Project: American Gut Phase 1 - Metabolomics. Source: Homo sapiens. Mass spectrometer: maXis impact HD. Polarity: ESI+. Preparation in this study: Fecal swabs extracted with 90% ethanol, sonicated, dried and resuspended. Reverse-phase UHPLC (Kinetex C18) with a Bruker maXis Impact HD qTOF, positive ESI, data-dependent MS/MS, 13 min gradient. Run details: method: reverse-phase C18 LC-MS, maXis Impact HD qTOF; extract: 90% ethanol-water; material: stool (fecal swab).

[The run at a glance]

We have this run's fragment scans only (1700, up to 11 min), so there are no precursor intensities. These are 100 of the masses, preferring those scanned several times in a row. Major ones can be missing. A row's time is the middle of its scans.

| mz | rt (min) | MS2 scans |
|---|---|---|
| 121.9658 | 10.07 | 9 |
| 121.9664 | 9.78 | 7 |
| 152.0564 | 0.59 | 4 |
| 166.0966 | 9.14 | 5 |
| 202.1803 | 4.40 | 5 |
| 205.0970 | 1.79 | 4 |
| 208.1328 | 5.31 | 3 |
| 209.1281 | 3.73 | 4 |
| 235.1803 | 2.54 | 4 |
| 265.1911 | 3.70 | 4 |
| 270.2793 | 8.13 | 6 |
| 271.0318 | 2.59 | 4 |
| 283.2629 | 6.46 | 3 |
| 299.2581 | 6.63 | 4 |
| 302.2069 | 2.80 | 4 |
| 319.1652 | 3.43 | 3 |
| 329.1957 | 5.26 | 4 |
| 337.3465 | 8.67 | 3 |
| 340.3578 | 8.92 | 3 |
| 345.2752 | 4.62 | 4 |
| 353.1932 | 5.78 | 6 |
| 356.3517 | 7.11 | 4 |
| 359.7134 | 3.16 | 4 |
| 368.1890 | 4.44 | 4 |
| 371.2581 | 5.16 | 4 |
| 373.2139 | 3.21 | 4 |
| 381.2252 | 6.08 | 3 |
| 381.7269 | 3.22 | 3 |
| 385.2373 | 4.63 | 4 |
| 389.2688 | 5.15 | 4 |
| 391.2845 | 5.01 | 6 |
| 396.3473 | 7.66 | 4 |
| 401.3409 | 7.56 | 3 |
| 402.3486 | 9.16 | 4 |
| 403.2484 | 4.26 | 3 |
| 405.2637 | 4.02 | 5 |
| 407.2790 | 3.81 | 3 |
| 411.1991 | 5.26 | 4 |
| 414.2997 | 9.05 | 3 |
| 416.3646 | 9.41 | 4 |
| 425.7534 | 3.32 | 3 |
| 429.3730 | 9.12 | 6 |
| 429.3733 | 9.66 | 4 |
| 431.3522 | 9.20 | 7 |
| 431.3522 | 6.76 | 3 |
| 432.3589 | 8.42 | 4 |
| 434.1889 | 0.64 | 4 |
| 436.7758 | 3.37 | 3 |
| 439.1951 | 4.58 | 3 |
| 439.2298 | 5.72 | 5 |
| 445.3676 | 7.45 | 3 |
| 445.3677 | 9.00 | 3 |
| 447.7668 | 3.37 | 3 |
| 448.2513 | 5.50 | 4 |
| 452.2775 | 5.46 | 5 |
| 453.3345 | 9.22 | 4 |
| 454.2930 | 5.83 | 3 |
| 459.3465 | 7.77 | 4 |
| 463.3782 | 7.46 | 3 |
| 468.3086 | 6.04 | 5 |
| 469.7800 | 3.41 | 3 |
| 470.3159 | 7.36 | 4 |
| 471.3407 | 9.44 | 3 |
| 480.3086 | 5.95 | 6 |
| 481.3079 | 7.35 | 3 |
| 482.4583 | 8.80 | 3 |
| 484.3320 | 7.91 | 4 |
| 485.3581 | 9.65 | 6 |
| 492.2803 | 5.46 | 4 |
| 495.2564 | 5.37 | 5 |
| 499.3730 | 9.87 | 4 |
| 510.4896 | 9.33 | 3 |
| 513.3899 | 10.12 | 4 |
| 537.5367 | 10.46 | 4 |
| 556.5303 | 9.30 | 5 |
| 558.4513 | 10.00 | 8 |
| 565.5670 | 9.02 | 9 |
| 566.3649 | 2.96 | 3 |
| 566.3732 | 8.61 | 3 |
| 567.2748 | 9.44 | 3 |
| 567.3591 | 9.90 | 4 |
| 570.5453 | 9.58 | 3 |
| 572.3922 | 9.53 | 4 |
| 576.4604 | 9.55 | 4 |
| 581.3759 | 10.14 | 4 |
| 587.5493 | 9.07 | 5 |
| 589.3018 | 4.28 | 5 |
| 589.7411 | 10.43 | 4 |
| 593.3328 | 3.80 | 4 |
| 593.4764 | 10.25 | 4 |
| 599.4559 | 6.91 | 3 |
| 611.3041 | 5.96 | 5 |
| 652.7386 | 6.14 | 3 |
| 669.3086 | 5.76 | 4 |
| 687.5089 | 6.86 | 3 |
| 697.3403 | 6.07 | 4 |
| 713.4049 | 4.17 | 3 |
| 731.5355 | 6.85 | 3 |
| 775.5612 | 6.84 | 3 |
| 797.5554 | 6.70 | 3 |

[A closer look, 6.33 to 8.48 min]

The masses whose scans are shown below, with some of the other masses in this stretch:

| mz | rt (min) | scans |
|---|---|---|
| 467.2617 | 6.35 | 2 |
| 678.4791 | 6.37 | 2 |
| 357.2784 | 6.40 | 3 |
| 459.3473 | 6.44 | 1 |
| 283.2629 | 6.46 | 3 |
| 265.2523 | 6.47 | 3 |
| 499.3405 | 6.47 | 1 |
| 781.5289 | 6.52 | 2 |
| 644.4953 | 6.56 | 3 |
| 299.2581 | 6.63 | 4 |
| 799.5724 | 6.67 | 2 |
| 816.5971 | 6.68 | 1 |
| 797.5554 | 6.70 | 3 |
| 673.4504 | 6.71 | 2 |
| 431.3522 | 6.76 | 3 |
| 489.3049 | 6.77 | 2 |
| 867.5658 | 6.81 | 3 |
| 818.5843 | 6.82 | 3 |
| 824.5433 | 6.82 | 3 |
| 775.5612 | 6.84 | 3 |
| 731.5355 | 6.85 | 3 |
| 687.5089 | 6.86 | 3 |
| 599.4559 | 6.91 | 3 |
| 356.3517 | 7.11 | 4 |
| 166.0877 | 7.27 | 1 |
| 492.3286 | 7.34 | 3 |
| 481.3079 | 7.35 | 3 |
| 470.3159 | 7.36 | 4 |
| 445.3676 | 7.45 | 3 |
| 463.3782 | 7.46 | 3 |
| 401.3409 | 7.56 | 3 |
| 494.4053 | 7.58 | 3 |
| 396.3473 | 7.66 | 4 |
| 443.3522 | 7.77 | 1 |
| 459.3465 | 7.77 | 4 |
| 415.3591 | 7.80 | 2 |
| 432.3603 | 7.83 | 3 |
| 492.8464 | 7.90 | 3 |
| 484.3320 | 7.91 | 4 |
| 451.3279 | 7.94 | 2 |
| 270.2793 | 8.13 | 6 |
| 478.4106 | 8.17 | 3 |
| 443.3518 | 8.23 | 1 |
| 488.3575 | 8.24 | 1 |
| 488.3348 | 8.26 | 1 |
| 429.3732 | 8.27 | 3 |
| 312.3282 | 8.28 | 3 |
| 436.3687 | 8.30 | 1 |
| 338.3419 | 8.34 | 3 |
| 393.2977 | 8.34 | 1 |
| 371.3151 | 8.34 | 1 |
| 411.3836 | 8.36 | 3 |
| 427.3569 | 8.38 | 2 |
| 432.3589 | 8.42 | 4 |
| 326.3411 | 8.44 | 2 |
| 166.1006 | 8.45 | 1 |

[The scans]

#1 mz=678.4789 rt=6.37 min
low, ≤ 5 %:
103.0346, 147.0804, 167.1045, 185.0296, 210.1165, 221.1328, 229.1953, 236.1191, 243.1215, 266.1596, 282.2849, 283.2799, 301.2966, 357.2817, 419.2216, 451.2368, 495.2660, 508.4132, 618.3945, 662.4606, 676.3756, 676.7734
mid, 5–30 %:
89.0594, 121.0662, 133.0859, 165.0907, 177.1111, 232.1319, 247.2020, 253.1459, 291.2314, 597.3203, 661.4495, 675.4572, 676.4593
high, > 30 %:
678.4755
Composition C35H68NO11+; not identified further.
Peak assignments:
  89.0594 C4H9O2+
  133.0859 C6H13O3+
  147.0804 C10H11O+
  165.0907 C10H13O2+
  177.1111 C8H17O4+
  185.0296 C4H9O8+
  221.1328 C17H17+
  229.1953 C17H25+
  232.1319 C14H18NO2+
  236.1191 C17H16O+•
  243.1215 C12H19O5+
  253.1459 C17H19NO+•
  266.1596 C11H24NO6+
  291.2314 C19H31O2+
  508.4132 C31H56O5+•
  618.3945 C32H58O11+•
  661.4495 C35H65O11+ loss of NH3
  678.4755 C35H68NO11+ precursor

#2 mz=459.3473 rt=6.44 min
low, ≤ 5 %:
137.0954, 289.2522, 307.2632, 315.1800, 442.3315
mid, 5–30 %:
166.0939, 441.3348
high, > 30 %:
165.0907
Composition C29H47O4+; not identified further.
Peak assignments:
  165.0907 C10H13O2+
  441.3348 C29H45O3+ loss of H2O

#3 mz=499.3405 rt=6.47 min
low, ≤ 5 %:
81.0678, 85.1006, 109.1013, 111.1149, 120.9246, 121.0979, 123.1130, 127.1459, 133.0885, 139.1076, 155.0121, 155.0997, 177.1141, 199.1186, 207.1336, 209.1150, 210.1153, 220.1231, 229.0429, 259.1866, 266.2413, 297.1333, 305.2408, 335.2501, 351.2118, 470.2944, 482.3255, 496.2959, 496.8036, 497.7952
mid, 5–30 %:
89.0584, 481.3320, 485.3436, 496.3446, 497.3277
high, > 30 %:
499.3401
Tentative composition C31H47O5+.

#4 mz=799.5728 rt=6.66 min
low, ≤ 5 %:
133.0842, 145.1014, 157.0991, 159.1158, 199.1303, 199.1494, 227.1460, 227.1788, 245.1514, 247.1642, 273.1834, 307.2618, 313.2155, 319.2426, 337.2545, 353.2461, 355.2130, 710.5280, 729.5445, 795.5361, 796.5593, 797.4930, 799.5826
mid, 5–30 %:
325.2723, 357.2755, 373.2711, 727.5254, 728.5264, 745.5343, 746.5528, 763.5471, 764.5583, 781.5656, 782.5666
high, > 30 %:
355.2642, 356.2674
Tentatively CC(CCC(=O)OC1CCC2(C)C(C1)CC(O)C1C2CC(O)C2(C)C(C(C)CCC(=O)O)CCC12)C1CCC2C3C(O)CC4CC(O)CCC4(C)C3CC(O)C12C or a related isomer (C48H78O9, [M+H]+).
Peak assignments:
  325.2723 C20H37O3+
  355.2642 C24H35O2+
  727.5254 C48H71O5+
  763.5471 C48H75O7+ loss of 2 H2O
Possible structures for C48H78O9 [M+H]+ (probability):
  CC(CCC(=O)OC1CCC2(C)C(C1)CC(O)C1C2CC(O)C2(C)C(C(C)CCC(=O)O)CCC12)C1CCC2C3C(O)CC4CC(O)CCC4(C)C3CC(O)C12C (0.40)
  CC(CCC(=O)OC(=O)CCC(C)C1CCC2C3C(O)CC4CC(O)CCC4(C)C3CC(O)C12C)C1CCC2C3C(O)CC4CC(O)CCC4(C)C3CC(O)C12C (0.07)
  other (0.53)

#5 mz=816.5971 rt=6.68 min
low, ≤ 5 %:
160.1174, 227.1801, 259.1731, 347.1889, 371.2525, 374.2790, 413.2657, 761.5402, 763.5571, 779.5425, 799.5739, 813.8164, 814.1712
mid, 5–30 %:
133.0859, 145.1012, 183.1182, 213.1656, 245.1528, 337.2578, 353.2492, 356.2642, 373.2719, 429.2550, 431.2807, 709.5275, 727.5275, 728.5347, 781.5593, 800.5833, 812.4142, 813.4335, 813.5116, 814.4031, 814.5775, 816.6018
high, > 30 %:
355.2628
Elutes with scan 4, and the two masses fit one molecule, C48H78O9, as [M+H]+ there and [M+NH4]+ here. The ion is then C48H82NO9+.
Peak assignments:
  145.1012 C11H13+
  245.1528 C16H21O2+
  337.2578 C17H37O6+
  355.2628 C24H35O2+
  373.2719 C24H37O3+
  727.5275 C48H71O5+
  781.5593 C48H77O8+ loss of H2O + NH3
  799.5739 C48H79O9+ loss of NH3
  816.6018 C48H82NO9+ precursor
Possible structures for C48H78O9 [M+NH4]+ (probability):
  CC(CCC(=O)OC1CCC2(C)C(C1)CC(O)C1C2CC(O)C2(C)C(C(C)CCC(=O)O)CCC12)C1CCC2C3C(O)CC4CC(O)CCC4(C)C3CC(O)C12C (0.35)
  CC(CCC(=O)OC(=O)CCC(C)C1CCC2C3C(O)CC4CC(O)CCC4(C)C3CC(O)C12C)C1CCC2C3C(O)CC4CC(O)CCC4(C)C3CC(O)C12C (0.09)
  CC(CCC(=O)O)C1CCC2C3C(O)CC4CCCC(C5CC(O)CC6CC(O)C7C8CCC(C(C)CCC(=O)O)C8(C)C(O)CC7C65C)C4(C)C3CC(O)C12C (0.06)
  other (0.50)

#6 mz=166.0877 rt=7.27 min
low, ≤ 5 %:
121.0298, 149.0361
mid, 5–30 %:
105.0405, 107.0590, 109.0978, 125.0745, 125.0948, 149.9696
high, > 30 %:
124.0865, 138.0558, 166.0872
Precursor loses C2H4 to 138.0558.

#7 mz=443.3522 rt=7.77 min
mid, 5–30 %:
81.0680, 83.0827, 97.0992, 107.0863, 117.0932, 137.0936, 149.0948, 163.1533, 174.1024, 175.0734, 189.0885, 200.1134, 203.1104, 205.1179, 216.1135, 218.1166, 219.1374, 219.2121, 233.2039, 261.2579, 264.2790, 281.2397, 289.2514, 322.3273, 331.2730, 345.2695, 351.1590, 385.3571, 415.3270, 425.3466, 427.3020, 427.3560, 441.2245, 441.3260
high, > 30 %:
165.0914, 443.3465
Composition C29H47O3+; not identified further. Class: Prenol lipids.
Peak assignments:
  107.0863 C8H11+
  165.0914 C10H13O2+
  219.1374 C14H19O2+
  261.2579 C19H33+
  289.2514 C20H33O+
  443.3465 C29H47O3+ precursor
Possible structures (probability):
  CC(C)=CCCC(C)=CCCC(C)=CCCC(C)(O)CCc1c(C)c(O)c(C)c(C)c1O as [M+H]+ (0.15)
  13'-carboxy-alpha-tocopherol, Cc1c(C)c2c(c(C)c1O)CCC(C)(CCCC(C)CCCC(C)CCCC(C)C(=O)O)O2 as [M+H-H2O]+ (0.06)
  CC(C)=CCCC(C)=CCCC(C)=CCCC(C)(O)CCc1c(C)c(C)c(O)c(O)c1C as [M+H]+ (0.04)
  other (0.75)

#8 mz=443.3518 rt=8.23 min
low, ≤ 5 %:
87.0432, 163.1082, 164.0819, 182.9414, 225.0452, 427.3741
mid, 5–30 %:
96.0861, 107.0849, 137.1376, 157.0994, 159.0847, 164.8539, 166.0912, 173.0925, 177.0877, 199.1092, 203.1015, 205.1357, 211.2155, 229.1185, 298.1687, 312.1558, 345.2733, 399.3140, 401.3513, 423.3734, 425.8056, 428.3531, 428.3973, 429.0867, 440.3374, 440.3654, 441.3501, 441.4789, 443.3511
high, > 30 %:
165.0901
Composition C29H47O3+; not identified further. Class: Prenol lipids.
Peak assignments:
  87.0432 C4H7O2+
  107.0849 C8H11+
  165.0901 C10H13O2+
  443.3511 C29H47O3+ precursor

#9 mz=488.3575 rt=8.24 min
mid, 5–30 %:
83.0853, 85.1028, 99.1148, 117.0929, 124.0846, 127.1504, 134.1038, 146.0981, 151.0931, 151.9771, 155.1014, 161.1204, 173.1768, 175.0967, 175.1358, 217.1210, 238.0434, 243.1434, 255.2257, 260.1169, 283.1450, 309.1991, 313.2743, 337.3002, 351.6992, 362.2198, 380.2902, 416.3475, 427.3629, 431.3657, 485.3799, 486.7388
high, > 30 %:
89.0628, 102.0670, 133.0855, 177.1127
Tentative composition C26H50NO7+.

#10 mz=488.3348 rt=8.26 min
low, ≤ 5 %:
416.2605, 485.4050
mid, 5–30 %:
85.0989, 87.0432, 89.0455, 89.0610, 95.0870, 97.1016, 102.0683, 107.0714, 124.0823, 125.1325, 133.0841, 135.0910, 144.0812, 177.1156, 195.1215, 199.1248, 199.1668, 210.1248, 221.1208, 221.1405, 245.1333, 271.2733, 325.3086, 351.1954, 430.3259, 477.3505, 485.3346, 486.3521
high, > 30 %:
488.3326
Tentative composition C27H47NNaO5+. Another ion of the same compound would help confirm this.

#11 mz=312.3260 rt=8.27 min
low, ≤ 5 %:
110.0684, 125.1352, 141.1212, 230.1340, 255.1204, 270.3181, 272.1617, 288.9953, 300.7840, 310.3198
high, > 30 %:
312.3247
Composition C20H42NO+; not identified further. This scan alone may not settle the call.

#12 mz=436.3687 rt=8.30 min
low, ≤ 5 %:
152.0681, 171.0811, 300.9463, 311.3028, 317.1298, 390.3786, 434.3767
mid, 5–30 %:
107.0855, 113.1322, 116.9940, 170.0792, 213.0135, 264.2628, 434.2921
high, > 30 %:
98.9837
Small ions: 113.1322 C8H17+, 107.0855 C8H11+.

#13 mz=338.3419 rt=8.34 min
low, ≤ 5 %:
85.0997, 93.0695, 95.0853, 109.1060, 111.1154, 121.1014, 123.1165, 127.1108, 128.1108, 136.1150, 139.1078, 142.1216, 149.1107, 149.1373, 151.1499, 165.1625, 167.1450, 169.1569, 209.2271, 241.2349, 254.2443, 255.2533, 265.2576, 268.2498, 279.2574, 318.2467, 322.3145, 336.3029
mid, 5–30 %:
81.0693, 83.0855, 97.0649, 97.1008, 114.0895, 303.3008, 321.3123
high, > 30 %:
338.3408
Composition C22H44NO+; not identified further.

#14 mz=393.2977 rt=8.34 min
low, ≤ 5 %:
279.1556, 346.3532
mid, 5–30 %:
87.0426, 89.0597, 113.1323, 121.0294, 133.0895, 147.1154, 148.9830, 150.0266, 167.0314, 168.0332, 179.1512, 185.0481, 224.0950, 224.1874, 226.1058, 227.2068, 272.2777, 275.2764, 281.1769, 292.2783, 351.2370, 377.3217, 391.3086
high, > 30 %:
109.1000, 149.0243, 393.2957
Small ions: 113.1323 C8H17+, 89.0597 C4H9O2+.

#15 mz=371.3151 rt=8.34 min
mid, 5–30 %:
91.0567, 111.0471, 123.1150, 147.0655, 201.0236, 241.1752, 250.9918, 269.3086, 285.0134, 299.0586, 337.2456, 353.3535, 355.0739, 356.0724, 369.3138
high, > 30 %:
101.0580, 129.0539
Composition C22H43O4+; not identified further. This scan alone may not settle the call.
Peak assignments:
  129.0539 C6H9O3+
  147.0655 C6H11O4+

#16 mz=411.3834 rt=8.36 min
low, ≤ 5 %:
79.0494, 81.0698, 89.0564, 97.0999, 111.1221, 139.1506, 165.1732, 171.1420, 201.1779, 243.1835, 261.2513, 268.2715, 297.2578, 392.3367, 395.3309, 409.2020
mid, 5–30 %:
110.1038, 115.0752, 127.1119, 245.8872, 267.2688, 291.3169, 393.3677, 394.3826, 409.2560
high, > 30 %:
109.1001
C26H51O3+; most likely C26H50O3 as [M+H]+. No structure assigned. This scan alone may not settle the call.
Peak assignments:
  81.0698 C6H9+
  109.1001 C8H13+
  115.0752 C6H11O2+
  127.1119 C8H15O+
  267.2688 C18H35O+

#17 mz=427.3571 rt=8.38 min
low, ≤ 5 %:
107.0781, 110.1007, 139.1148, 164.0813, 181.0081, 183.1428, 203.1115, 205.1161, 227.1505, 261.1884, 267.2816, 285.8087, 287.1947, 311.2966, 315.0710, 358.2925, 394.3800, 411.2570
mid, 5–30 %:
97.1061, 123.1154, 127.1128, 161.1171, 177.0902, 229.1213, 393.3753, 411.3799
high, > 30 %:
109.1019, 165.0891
Tentative composition C29H47O2+. This scan alone may not settle the call.
Peak assignments:
  109.1019 C8H13+
  177.0902 C11H13O2+
  229.1213 C15H17O2+
Possible structures for C29H46O2 [M+H]+ (probability):
  6-Hydroxystigmasta-4,22-dien-3-one, CCC(C=CC(C)C1CCC2C3CC(O)C4=CC(=O)CCC4(C)C3CCC12C)C(C)C (0.10)
  7-Oxostigmasterol, CCC(C=CC(C)C1CCC2C3C(=O)C=C4CC(O)CCC4(C)C3CCC12C)C(C)C (0.08)
  CC(CCC(C)C1CCC2C3C(=O)C=C4CC(O)CCC4(C)C3CCC12C)C1CC1C (0.04)
  CCC(C)=C(C)CCC(C)C1CCC2C3C(=O)C=C4CC(O)CCC4(C)C3CCC12C (0.04)
  other (0.74)

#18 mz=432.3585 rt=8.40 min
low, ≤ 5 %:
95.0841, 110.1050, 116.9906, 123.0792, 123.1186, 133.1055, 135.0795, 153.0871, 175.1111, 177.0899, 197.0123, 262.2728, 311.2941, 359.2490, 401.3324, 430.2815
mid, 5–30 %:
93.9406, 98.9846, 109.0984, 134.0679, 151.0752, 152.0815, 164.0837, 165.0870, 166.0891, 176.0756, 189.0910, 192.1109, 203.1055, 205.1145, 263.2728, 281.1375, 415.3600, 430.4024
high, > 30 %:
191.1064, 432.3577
Tentative formulas, best first: C26H46N3O2+ 0.15.

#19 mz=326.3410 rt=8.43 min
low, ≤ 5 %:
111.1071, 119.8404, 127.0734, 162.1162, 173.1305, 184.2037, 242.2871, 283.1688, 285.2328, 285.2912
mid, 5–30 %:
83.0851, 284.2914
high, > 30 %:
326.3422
Composition C21H44NO+; not identified further. This scan alone may not settle the call.

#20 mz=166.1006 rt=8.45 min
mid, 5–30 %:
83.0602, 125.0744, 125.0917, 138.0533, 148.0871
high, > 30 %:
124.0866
No confident match or formula.

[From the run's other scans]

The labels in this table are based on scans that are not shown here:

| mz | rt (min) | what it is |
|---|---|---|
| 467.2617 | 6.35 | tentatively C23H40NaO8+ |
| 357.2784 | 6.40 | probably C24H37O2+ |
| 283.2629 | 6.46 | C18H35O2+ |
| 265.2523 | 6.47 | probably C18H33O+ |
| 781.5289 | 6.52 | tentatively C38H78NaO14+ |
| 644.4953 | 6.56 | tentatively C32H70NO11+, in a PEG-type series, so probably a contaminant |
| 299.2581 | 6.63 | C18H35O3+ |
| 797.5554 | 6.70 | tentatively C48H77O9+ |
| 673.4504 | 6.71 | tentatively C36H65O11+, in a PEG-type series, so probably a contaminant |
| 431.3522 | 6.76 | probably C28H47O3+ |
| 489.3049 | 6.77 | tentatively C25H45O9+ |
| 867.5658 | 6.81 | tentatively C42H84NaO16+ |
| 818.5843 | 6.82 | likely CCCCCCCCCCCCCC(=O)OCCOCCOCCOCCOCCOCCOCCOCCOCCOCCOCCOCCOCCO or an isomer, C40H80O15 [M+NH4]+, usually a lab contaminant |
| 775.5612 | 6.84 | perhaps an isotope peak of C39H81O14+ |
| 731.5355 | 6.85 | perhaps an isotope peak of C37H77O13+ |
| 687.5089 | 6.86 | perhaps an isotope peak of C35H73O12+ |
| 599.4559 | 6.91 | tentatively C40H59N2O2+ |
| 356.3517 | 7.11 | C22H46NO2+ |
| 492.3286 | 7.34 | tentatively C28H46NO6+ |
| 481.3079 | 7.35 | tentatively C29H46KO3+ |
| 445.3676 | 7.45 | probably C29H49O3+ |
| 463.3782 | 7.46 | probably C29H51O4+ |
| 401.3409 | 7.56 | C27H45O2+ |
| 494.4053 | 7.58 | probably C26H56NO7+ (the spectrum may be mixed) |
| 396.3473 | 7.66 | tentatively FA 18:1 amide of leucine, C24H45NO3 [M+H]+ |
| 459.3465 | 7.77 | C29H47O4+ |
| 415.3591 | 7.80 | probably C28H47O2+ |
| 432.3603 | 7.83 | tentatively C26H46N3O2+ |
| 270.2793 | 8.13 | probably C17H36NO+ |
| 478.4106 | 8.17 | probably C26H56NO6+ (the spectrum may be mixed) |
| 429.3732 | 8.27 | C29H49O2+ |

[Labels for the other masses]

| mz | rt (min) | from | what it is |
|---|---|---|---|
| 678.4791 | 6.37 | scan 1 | C35H68NO11+ |
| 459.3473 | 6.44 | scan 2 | C29H47O4+ |
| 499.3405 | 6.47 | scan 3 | tentatively C31H47O5+ |
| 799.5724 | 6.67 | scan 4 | tentatively CC(CCC(=O)OC1CCC2(C)C(C1)CC(O)C1C2CC(O)C2(C)C(C(C)CCC(=O)O)CCC12)C1CCC2C3C(O)CC4CC(O)CCC4(C)C3CC(O)C12C or an isomer, C48H78O9 [M+H]+ |
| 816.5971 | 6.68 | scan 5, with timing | probably [M+NH4]+ of the molecule that gives 799.5724 (C48H78O9) |
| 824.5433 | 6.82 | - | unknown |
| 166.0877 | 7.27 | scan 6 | unknown |
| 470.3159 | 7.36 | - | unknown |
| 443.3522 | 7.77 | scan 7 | C29H47O3+ |
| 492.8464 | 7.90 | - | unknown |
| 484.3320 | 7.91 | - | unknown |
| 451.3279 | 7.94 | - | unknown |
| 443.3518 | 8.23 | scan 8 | C29H47O3+ |
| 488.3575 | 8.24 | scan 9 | tentatively C26H50NO7+ |
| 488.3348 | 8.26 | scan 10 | tentatively C27H47NNaO5+ |
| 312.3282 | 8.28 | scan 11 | probably C20H42NO+ |
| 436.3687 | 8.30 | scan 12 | unknown |
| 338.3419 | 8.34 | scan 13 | probably C22H44NO+ |
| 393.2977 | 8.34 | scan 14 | unknown |
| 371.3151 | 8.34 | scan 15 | probably C22H43O4+ |
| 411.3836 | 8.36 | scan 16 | probably C26H50O3 [M+H]+ |
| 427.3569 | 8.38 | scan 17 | tentatively C29H47O2+ |
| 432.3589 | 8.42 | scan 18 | unknown |
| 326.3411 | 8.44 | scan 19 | probably C21H44NO+ |
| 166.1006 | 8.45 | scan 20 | unknown |

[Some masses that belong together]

- At 6.67 min, 2 masses probably come from one molecule, tentatively CC(CCC(=O)OC1CCC2(C)C(C1)CC(O)C1C2CC(O)C2(C)C(C(C)CCC(=O)O)CCC12)C1CCC2C3C(O)CC4CC(O)CCC4(C)C3CC(O)C12C or an isomer (C48H78O9): 799.5724 [M+H]+ and 816.5971 [M+NH4]+.